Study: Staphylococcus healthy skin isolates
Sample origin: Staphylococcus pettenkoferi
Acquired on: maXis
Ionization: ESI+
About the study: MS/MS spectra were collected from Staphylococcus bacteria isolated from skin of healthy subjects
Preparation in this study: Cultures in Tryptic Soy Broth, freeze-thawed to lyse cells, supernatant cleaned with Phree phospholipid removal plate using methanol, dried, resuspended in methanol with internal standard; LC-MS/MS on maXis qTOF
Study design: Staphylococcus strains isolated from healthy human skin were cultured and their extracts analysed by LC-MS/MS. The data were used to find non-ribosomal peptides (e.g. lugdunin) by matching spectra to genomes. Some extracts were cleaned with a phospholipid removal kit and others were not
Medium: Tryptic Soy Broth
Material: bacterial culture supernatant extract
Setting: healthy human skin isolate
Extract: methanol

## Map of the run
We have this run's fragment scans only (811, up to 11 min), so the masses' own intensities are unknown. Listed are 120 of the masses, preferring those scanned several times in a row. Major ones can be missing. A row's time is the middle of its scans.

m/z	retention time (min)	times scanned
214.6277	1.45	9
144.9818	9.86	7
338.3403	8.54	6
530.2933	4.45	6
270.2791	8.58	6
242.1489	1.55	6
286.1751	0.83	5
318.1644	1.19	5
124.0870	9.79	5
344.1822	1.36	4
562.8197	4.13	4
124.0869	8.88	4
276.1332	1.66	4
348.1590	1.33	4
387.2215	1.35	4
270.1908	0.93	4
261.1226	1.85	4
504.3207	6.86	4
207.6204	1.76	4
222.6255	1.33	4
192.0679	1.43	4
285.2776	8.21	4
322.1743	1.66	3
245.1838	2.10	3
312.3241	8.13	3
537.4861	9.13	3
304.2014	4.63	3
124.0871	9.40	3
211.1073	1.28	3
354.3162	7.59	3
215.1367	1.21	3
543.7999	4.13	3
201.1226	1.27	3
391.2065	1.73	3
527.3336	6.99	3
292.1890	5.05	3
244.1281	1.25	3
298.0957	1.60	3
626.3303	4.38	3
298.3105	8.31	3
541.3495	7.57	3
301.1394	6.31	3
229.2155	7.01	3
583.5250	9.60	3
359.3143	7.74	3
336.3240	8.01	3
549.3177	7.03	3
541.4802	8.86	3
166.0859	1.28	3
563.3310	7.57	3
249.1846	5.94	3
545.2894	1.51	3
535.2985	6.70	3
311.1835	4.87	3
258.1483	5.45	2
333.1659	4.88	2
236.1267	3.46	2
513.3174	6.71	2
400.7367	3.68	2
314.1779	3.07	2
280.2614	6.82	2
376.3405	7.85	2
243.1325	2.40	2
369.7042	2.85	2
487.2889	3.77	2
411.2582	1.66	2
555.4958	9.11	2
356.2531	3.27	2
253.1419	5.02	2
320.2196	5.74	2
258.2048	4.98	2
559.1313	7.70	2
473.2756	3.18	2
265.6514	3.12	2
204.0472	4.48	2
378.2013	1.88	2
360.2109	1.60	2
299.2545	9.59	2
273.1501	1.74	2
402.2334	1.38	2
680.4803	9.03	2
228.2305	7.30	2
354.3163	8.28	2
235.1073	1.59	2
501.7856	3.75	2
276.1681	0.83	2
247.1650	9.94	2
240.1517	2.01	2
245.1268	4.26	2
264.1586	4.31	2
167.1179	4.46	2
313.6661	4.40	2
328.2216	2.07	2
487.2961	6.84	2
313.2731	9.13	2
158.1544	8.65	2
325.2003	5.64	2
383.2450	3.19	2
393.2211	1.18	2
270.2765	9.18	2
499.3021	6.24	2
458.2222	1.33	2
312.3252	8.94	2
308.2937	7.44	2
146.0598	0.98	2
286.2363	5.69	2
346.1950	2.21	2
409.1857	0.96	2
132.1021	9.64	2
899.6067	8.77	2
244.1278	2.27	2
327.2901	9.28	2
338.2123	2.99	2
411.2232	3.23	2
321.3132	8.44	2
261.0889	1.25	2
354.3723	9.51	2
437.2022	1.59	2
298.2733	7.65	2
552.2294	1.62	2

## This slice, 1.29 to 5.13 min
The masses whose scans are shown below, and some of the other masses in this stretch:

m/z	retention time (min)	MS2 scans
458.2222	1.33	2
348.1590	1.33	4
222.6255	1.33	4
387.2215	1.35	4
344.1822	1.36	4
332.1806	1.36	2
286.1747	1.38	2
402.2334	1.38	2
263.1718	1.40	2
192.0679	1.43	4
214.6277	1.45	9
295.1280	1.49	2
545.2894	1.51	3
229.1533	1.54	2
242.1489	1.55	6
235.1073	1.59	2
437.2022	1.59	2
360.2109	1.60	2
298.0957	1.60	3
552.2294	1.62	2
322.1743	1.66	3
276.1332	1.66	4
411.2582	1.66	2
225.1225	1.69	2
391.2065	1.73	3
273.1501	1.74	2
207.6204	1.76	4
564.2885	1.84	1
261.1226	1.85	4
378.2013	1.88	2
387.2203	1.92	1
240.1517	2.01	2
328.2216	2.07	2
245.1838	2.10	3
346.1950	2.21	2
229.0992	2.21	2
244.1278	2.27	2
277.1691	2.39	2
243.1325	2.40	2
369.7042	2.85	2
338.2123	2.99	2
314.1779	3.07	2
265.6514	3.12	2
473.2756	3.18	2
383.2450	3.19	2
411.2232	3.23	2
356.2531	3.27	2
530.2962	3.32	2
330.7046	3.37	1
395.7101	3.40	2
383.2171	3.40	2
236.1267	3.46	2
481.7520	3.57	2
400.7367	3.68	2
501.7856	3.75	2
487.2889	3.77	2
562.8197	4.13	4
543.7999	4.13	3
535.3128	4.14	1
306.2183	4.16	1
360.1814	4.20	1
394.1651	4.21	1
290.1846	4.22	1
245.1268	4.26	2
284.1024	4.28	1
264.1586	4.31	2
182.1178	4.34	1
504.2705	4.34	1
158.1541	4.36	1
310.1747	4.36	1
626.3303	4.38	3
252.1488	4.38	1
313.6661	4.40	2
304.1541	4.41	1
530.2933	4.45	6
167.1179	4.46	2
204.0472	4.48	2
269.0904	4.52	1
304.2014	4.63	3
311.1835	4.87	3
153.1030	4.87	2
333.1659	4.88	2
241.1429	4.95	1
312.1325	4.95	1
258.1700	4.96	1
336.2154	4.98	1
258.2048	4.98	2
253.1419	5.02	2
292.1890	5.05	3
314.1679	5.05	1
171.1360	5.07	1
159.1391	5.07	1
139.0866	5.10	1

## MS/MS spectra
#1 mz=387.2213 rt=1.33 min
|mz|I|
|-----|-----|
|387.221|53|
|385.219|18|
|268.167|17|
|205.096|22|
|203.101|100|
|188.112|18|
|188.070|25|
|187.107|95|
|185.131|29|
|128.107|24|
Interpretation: Likely formula C17H30N4O6 ([M+H]+, ion C17H31N4O6+). Likely class: Polypeptides. A better scan would help confirm this.
Peaks:
268.167 C13H22N3O3+
205.096 C11H13N2O2+
203.101 C8H15N2O4+
188.070 C11H10NO2+
187.107 C8H15N2O3+
185.131 C14H17+
128.107 C7H14NO+

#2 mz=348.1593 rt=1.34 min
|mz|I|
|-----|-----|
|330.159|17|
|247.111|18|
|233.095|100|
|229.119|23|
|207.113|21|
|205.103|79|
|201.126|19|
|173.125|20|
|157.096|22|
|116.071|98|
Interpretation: Fragments with one fitting formula: 116.071 C5H10NO2+.

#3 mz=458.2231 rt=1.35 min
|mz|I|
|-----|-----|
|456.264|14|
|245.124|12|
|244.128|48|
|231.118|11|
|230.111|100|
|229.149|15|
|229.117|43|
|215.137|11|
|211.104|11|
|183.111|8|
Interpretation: Likely formula C19H31N5O8 ([M+H]+, ion C19H32N5O8+). A better scan would help confirm this.
Peaks:
245.124 C9H17N4O4+
229.117 C10H17N2O4+
211.104 C5H15N4O5+
Candidates for C19H31N5O8 [M+H]+, with the chance of each:
CC(C)C(NC(=O)C(N)CCC(=O)O)C(=O)N1CCCC1C(=O)NC(CC(N)=O)C(=O)O (in silico) 11%
other 89%

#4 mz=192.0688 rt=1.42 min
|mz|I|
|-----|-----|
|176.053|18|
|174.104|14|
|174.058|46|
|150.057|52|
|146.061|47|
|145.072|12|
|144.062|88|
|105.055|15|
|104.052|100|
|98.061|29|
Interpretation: Neutral losses: H2O to 174.058.

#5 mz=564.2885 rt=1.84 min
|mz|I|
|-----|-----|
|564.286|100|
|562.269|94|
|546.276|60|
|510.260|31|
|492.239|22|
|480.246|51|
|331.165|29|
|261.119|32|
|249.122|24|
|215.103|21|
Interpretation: Tentative formulas, best first: C28H42N3O9+, score 0.19. Neutral losses: H2O to 546.276, 3 H2O to 510.260.

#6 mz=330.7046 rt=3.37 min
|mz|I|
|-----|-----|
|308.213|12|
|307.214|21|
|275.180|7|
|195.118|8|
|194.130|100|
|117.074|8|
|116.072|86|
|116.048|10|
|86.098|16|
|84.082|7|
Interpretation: Fragments with one fitting formula: 116.072 C5H10NO2+, 86.098 C5H12N+, 84.082 C5H10N+. Possible markers: 86.098 (leucine or isoleucine immonium).

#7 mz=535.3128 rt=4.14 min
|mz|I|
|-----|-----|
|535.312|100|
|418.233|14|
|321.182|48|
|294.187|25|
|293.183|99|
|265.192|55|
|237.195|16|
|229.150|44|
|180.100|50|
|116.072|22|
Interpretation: Fragments with one fitting formula: 116.072 C5H10NO2+.

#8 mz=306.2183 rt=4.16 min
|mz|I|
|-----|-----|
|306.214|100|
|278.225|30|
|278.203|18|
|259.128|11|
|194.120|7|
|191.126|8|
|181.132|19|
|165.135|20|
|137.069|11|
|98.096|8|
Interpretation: Neutral losses: CO to 278.225. Fragments with one fitting formula: 98.096 C6H12N+.

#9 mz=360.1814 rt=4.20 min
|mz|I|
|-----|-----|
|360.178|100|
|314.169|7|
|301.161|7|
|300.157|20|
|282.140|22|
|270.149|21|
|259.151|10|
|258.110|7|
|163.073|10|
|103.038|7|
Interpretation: Ion formula probably C20H26NO5+. A better scan would help confirm this.

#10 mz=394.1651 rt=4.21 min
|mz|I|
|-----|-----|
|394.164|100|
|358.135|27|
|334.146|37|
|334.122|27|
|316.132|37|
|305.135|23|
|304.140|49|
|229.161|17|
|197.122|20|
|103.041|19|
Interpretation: Neutral losses: C2H4O2 to 334.146.

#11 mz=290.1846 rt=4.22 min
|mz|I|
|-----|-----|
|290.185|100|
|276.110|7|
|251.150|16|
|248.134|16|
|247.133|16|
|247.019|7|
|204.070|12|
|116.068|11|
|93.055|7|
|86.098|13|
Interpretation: Fragments with one fitting formula: 86.098 C5H12N+. Possible markers: 86.098 (leucine or isoleucine immonium).

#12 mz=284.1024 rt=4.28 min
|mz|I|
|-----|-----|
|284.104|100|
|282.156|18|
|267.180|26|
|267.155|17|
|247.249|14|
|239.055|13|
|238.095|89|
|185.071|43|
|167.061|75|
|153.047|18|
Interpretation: Ion formula probably C15H14N3O3+.
Peaks:
284.104 C15H14N3O3+ (precursor)
238.095 C14H12N3O+
185.071 C11H9N2O+
167.061 C11H7N2+
Candidates for C15H13N3O3 [M+H]+, with the chance of each:
2-(9H-pyrido[3,4-b]indole-3-carbonylamino)propanoic acid, CC(NC(=O)c1cc2c(cn1)[nH]c1ccccc12)C(=O)O 44%
other 56%

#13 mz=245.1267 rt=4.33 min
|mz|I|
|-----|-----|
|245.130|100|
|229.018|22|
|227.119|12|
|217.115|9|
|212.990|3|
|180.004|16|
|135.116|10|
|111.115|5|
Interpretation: Ion formula probably C14H17N2O2+. A better scan would help confirm this.

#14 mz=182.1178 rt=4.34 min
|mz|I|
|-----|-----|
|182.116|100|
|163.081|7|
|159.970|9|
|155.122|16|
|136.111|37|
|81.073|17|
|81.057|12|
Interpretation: Likely formula C10H15NO2 ([M+H]+, ion C10H16NO2+).

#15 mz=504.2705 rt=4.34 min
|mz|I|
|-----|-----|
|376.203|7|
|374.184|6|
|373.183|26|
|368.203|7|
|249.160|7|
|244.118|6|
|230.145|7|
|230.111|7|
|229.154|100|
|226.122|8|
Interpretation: Ion formula probably C26H38N3O7+. A better scan would help confirm this.
Peaks:
368.203 C19H30NO6+
249.160 C14H21N2O2+
244.118 C11H18NO5+
230.111 C9H16N3O4+
229.154 C11H21N2O3+
226.122 C15H16NO+
Candidates for C26H37N3O7 [M+H]+, with the chance of each:
CCC(C)C(NC(=O)C1CCCN1C(=O)C(NC(=O)c1ccccc1OC(C)=O)C(C)CC)C(=O)O 12%
other 88%

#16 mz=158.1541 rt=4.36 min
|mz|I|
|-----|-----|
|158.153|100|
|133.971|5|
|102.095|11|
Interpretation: The ion is C9H20NO+. A better scan would help confirm this.

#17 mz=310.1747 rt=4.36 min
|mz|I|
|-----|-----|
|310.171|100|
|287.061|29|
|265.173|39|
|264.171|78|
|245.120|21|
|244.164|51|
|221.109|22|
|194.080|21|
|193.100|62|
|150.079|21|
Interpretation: Tentative formulas, best first: C15H24N3O4+, score 0.08. Neutral losses: CH2O2 to 264.171.

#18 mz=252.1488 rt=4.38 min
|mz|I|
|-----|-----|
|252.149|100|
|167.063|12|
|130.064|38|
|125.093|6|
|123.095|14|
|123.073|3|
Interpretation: Likely formula C16H17N3 ([M+H]+, ion C16H18N3+). Likely class: Indoles and derivatives.
Peaks:
252.149 C16H18N3+ (precursor)
130.064 C9H8N+

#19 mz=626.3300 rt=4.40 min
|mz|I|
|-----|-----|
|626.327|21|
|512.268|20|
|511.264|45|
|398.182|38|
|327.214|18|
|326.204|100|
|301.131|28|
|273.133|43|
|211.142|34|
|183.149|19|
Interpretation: Likely formula C31H43N7O7 ([M+H]+, ion C31H44N7O7+).
Peaks:
626.327 C31H44N7O7+ (precursor)
183.149 C10H19N2O+

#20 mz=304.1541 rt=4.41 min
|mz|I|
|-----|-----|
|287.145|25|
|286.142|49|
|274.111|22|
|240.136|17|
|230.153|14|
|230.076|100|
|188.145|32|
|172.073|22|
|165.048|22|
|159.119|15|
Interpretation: Neutral losses: H2O to 286.142, C2H2O3 to 230.153.

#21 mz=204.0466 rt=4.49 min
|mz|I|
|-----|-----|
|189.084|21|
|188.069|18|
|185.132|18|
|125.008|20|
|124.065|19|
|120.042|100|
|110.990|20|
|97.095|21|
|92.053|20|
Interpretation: Tentative formulas, best first: C8H11FNO2S+, score 0.70; C11H10NOS+, score 0.29. Top candidate: [M+H]+ of C8H10FNO2S. Under C8H11FNO2S+: peaks explained: 125.008 C3H6FO2S+, 120.042 C7H6NO+.

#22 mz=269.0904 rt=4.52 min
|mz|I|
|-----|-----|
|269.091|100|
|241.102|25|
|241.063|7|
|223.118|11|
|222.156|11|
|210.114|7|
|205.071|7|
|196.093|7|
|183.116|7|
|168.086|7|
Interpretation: Ion formula probably C15H13N2O3+. A better scan would help confirm this.

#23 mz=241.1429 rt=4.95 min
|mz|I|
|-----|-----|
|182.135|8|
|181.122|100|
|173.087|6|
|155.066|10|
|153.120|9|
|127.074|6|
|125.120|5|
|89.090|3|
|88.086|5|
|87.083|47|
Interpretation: Ion formula probably C13H21O4+. This ion alone may not settle the call.
Peaks:
181.122 C11H17O2+
127.074 C7H11O2+

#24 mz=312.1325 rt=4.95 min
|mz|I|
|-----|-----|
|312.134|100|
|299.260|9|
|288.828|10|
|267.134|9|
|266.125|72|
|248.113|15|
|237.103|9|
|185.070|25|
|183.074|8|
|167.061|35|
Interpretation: Likely formula C17H17N3O3 ([M+H]+, ion C17H18N3O3+).
Peaks:
312.134 C17H18N3O3+ (precursor)
237.103 C15H13N2O+
185.070 C11H9N2O+
183.074 C8H11N2O3+
167.061 C11H7N2+
Candidates for C17H17N3O3 [M+H]+, with the chance of each:
CC(C)C(NC(=O)c1nccc2c1[nH]c1ccccc12)C(=O)O (in silico) 9%
CC(C)C(NC(=O)c1cc2c(cn1)[nH]c1ccccc12)C(=O)O 5%
other 86%

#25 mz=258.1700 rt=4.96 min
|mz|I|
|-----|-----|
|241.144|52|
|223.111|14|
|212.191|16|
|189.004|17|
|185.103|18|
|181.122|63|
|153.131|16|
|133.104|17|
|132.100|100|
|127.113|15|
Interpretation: The ion is C13H24NO4+. A better scan would help confirm this.

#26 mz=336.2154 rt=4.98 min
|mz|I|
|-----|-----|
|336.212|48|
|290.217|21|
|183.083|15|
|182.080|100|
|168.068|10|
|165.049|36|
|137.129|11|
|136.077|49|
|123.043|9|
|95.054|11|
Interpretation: Likely C10:0 N-Acyl Tyrosine, CCCCCCCCCC(=O)NC(Cc1ccc(O)cc1)C(=O)O or a close isomer (C19H29NO4, [M+H]+). Likely class: Carboxylic acids and derivatives.
Peaks:
182.080 C9H12NO3+
136.077 C8H10NO+
123.043 C7H7O2+
Candidates for C19H29NO4 [M+H]+, with the chance of each:
C10:0 N-Acyl Tyrosine, CCCCCCCCCC(=O)NC(Cc1ccc(O)cc1)C(=O)O 43%
other 57%

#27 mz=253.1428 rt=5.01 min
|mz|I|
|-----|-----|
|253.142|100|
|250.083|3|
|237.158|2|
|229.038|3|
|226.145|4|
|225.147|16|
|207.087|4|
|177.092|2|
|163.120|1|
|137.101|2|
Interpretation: Likely formula C14H20O4 ([M+H]+, ion C14H21O4+). A better scan would help confirm this.
Peaks:
253.142 C14H21O4+ (precursor)
225.147 C13H21O3+
177.092 C11H13O2+

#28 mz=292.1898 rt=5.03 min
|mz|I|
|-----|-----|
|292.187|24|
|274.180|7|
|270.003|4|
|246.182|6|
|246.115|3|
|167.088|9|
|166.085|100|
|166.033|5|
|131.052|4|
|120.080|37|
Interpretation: Tentatively Phe-C8:0, CCCCCCCC(=O)NC(Cc1ccccc1)C(=O)O (C17H25NO3, [M+H]+). Likely class: Carboxylic acids and derivatives.
Peaks:
292.187 C17H26NO3+ (precursor)
274.180 C17H24NO2+
246.182 C16H24NO+
166.085 C9H12NO2+
120.080 C8H10N+
Candidates for C17H25NO3 [M+H]+, with the chance of each:
Phe-C8:0, CCCCCCCC(=O)NC(Cc1ccccc1)C(=O)O 53%
other 47%

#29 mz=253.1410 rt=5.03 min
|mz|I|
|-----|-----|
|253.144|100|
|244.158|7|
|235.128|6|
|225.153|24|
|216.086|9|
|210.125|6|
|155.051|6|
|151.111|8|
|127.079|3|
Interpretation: The ion is C14H21O4+. A better scan would help confirm this.

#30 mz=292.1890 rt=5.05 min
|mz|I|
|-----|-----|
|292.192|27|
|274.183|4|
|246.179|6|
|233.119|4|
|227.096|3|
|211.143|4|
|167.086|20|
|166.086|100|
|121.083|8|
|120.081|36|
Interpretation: Likely formula C17H25NO3 ([M+H]+, ion C17H26NO3+). Likely class: Carboxylic acids and derivatives. A better scan would help confirm this.
Peaks:
292.192 C17H26NO3+ (precursor)
166.086 C9H12NO2+
120.081 C8H10N+
Candidates for C17H25NO3 [M+H]+, with the chance of each:
Phe-C8:0, CCCCCCCC(=O)NC(Cc1ccccc1)C(=O)O 17%
other 83%

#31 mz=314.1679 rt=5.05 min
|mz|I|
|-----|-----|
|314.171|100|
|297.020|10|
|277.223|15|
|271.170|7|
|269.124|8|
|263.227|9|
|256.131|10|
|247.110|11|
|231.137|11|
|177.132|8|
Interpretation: Ion formula probably C17H25NNaO3+. This ion alone may not settle the call.

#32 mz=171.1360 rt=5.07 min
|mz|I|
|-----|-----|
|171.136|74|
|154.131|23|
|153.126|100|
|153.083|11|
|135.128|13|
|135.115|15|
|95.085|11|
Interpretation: Likely formula C10H18O2 ([M+H]+, ion C10H19O2+).
Peaks:
171.136 C10H19O2+ (precursor)
153.126 C10H17O+
135.115 C10H15+
95.085 C7H11+
Candidates for C10H18O2 [M+H]+, with the chance of each:
delta-Decalactone, CCCCCC1CCCC(=O)O1 15%
3-hexenyl butyrate, CCC=CCCOC(=O)CCC 8%
gamma-Decalactone, CCCCCCC1CCC(=O)O1 4%
other 73%

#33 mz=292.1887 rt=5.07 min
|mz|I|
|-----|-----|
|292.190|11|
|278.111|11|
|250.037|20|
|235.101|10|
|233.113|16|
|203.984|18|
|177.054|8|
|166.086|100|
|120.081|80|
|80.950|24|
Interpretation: Likely Phe-C8:0, CCCCCCCC(=O)NC(Cc1ccccc1)C(=O)O or a close isomer (C17H25NO3, [M+H]+). Likely class: Carboxylic acids and derivatives.
Peaks:
292.190 C17H26NO3+ (precursor)
177.054 C10H9O3+
166.086 C9H12NO2+
120.081 C8H10N+
Candidates for C17H25NO3 [M+H]+, with the chance of each:
Phe-C8:0, CCCCCCCC(=O)NC(Cc1ccccc1)C(=O)O 36%
CCC(C)CCCC(=O)NC(Cc1ccccc1)C(=O)O (in silico) 3%
2-(5,5-dimethylhexanoylamino)-3-phenylpropanoic acid, CC(C)(C)CCCC(=O)NC(Cc1ccccc1)C(=O)O 3%
other 58%

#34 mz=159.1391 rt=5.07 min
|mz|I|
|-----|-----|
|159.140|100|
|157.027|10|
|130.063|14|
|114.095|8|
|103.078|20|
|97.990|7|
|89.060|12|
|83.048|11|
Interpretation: Ion formula probably C9H19O2+. A better scan would help confirm this.

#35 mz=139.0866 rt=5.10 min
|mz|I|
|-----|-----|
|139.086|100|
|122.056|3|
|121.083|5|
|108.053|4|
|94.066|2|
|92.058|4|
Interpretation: The ion is C7H11N2O+. A better scan would help confirm this.

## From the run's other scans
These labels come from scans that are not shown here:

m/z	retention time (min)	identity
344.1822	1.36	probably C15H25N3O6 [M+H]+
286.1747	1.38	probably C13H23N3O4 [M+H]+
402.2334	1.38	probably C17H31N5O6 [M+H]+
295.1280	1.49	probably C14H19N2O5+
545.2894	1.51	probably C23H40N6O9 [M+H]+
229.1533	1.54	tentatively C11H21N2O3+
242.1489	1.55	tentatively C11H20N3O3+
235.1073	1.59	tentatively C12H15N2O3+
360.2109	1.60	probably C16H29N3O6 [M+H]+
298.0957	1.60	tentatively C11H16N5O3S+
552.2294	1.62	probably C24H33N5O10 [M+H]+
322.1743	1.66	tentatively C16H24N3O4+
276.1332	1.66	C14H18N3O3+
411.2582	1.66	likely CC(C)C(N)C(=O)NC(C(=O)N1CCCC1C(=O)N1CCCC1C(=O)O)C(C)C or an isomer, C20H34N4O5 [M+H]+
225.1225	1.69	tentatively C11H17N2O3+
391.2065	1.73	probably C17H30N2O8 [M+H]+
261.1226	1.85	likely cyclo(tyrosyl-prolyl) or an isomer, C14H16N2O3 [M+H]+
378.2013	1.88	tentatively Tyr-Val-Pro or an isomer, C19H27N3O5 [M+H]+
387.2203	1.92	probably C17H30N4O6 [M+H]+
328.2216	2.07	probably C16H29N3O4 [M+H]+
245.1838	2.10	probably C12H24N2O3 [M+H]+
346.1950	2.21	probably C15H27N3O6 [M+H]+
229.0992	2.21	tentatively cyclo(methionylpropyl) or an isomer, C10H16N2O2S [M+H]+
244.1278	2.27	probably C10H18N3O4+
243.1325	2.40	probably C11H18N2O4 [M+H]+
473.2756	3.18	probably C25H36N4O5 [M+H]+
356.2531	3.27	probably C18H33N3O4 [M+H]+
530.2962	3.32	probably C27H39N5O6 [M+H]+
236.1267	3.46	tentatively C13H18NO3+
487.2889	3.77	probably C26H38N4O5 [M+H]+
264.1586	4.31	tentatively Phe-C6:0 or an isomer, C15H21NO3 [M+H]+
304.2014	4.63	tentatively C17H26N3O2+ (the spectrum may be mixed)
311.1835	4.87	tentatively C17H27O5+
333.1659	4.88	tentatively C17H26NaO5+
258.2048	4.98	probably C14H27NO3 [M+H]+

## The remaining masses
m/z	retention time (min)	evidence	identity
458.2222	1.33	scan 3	probably C19H31N5O8 [M+H]+
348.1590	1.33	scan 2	unknown
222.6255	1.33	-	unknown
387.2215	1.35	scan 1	probably C17H30N4O6 [M+H]+
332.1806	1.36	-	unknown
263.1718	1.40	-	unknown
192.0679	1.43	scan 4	unknown
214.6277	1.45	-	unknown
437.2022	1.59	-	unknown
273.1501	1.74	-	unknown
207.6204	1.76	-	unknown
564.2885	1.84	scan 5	unknown
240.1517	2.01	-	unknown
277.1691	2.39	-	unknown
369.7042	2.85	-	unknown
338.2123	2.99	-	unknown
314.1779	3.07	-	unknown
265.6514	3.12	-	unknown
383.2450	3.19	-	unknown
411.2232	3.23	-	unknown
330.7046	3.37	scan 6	unknown
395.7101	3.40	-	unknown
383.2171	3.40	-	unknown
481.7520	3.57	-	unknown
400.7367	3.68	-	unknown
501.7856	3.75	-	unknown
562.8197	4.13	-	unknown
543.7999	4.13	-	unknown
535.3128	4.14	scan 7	unknown
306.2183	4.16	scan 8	unknown
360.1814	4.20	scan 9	tentatively C20H26NO5+
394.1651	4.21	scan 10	unknown
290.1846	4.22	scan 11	unknown
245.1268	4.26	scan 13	tentatively C14H17N2O2+
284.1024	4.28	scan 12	tentatively C15H14N3O3+
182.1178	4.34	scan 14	probably C10H15NO2 [M+H]+
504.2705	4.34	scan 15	tentatively C26H38N3O7+
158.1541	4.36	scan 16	probably C9H20NO+
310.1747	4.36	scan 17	unknown
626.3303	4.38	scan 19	probably C31H43N7O7 [M+H]+
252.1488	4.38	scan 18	probably C16H17N3 [M+H]+
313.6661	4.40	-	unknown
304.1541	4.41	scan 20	unknown
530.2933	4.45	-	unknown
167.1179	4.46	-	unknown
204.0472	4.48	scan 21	unknown
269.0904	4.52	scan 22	tentatively C15H13N2O3+
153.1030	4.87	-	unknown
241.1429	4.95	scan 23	tentatively C13H21O4+
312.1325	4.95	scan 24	probably C17H17N3O3 [M+H]+
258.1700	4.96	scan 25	probably C13H24NO4+
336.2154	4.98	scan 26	likely C10:0 N-Acyl Tyrosine or an isomer, C19H29NO4 [M+H]+
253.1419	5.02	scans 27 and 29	probably C14H20O4 [M+H]+
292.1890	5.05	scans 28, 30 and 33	likely Phe-C8:0 or an isomer, C17H25NO3 [M+H]+
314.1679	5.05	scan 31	tentatively C17H25NNaO3+
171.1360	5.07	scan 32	probably C10H18O2 [M+H]+
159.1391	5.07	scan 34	tentatively C9H19O2+
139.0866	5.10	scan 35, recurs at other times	probably C7H11N2O+ (perhaps background, or a peak's tail)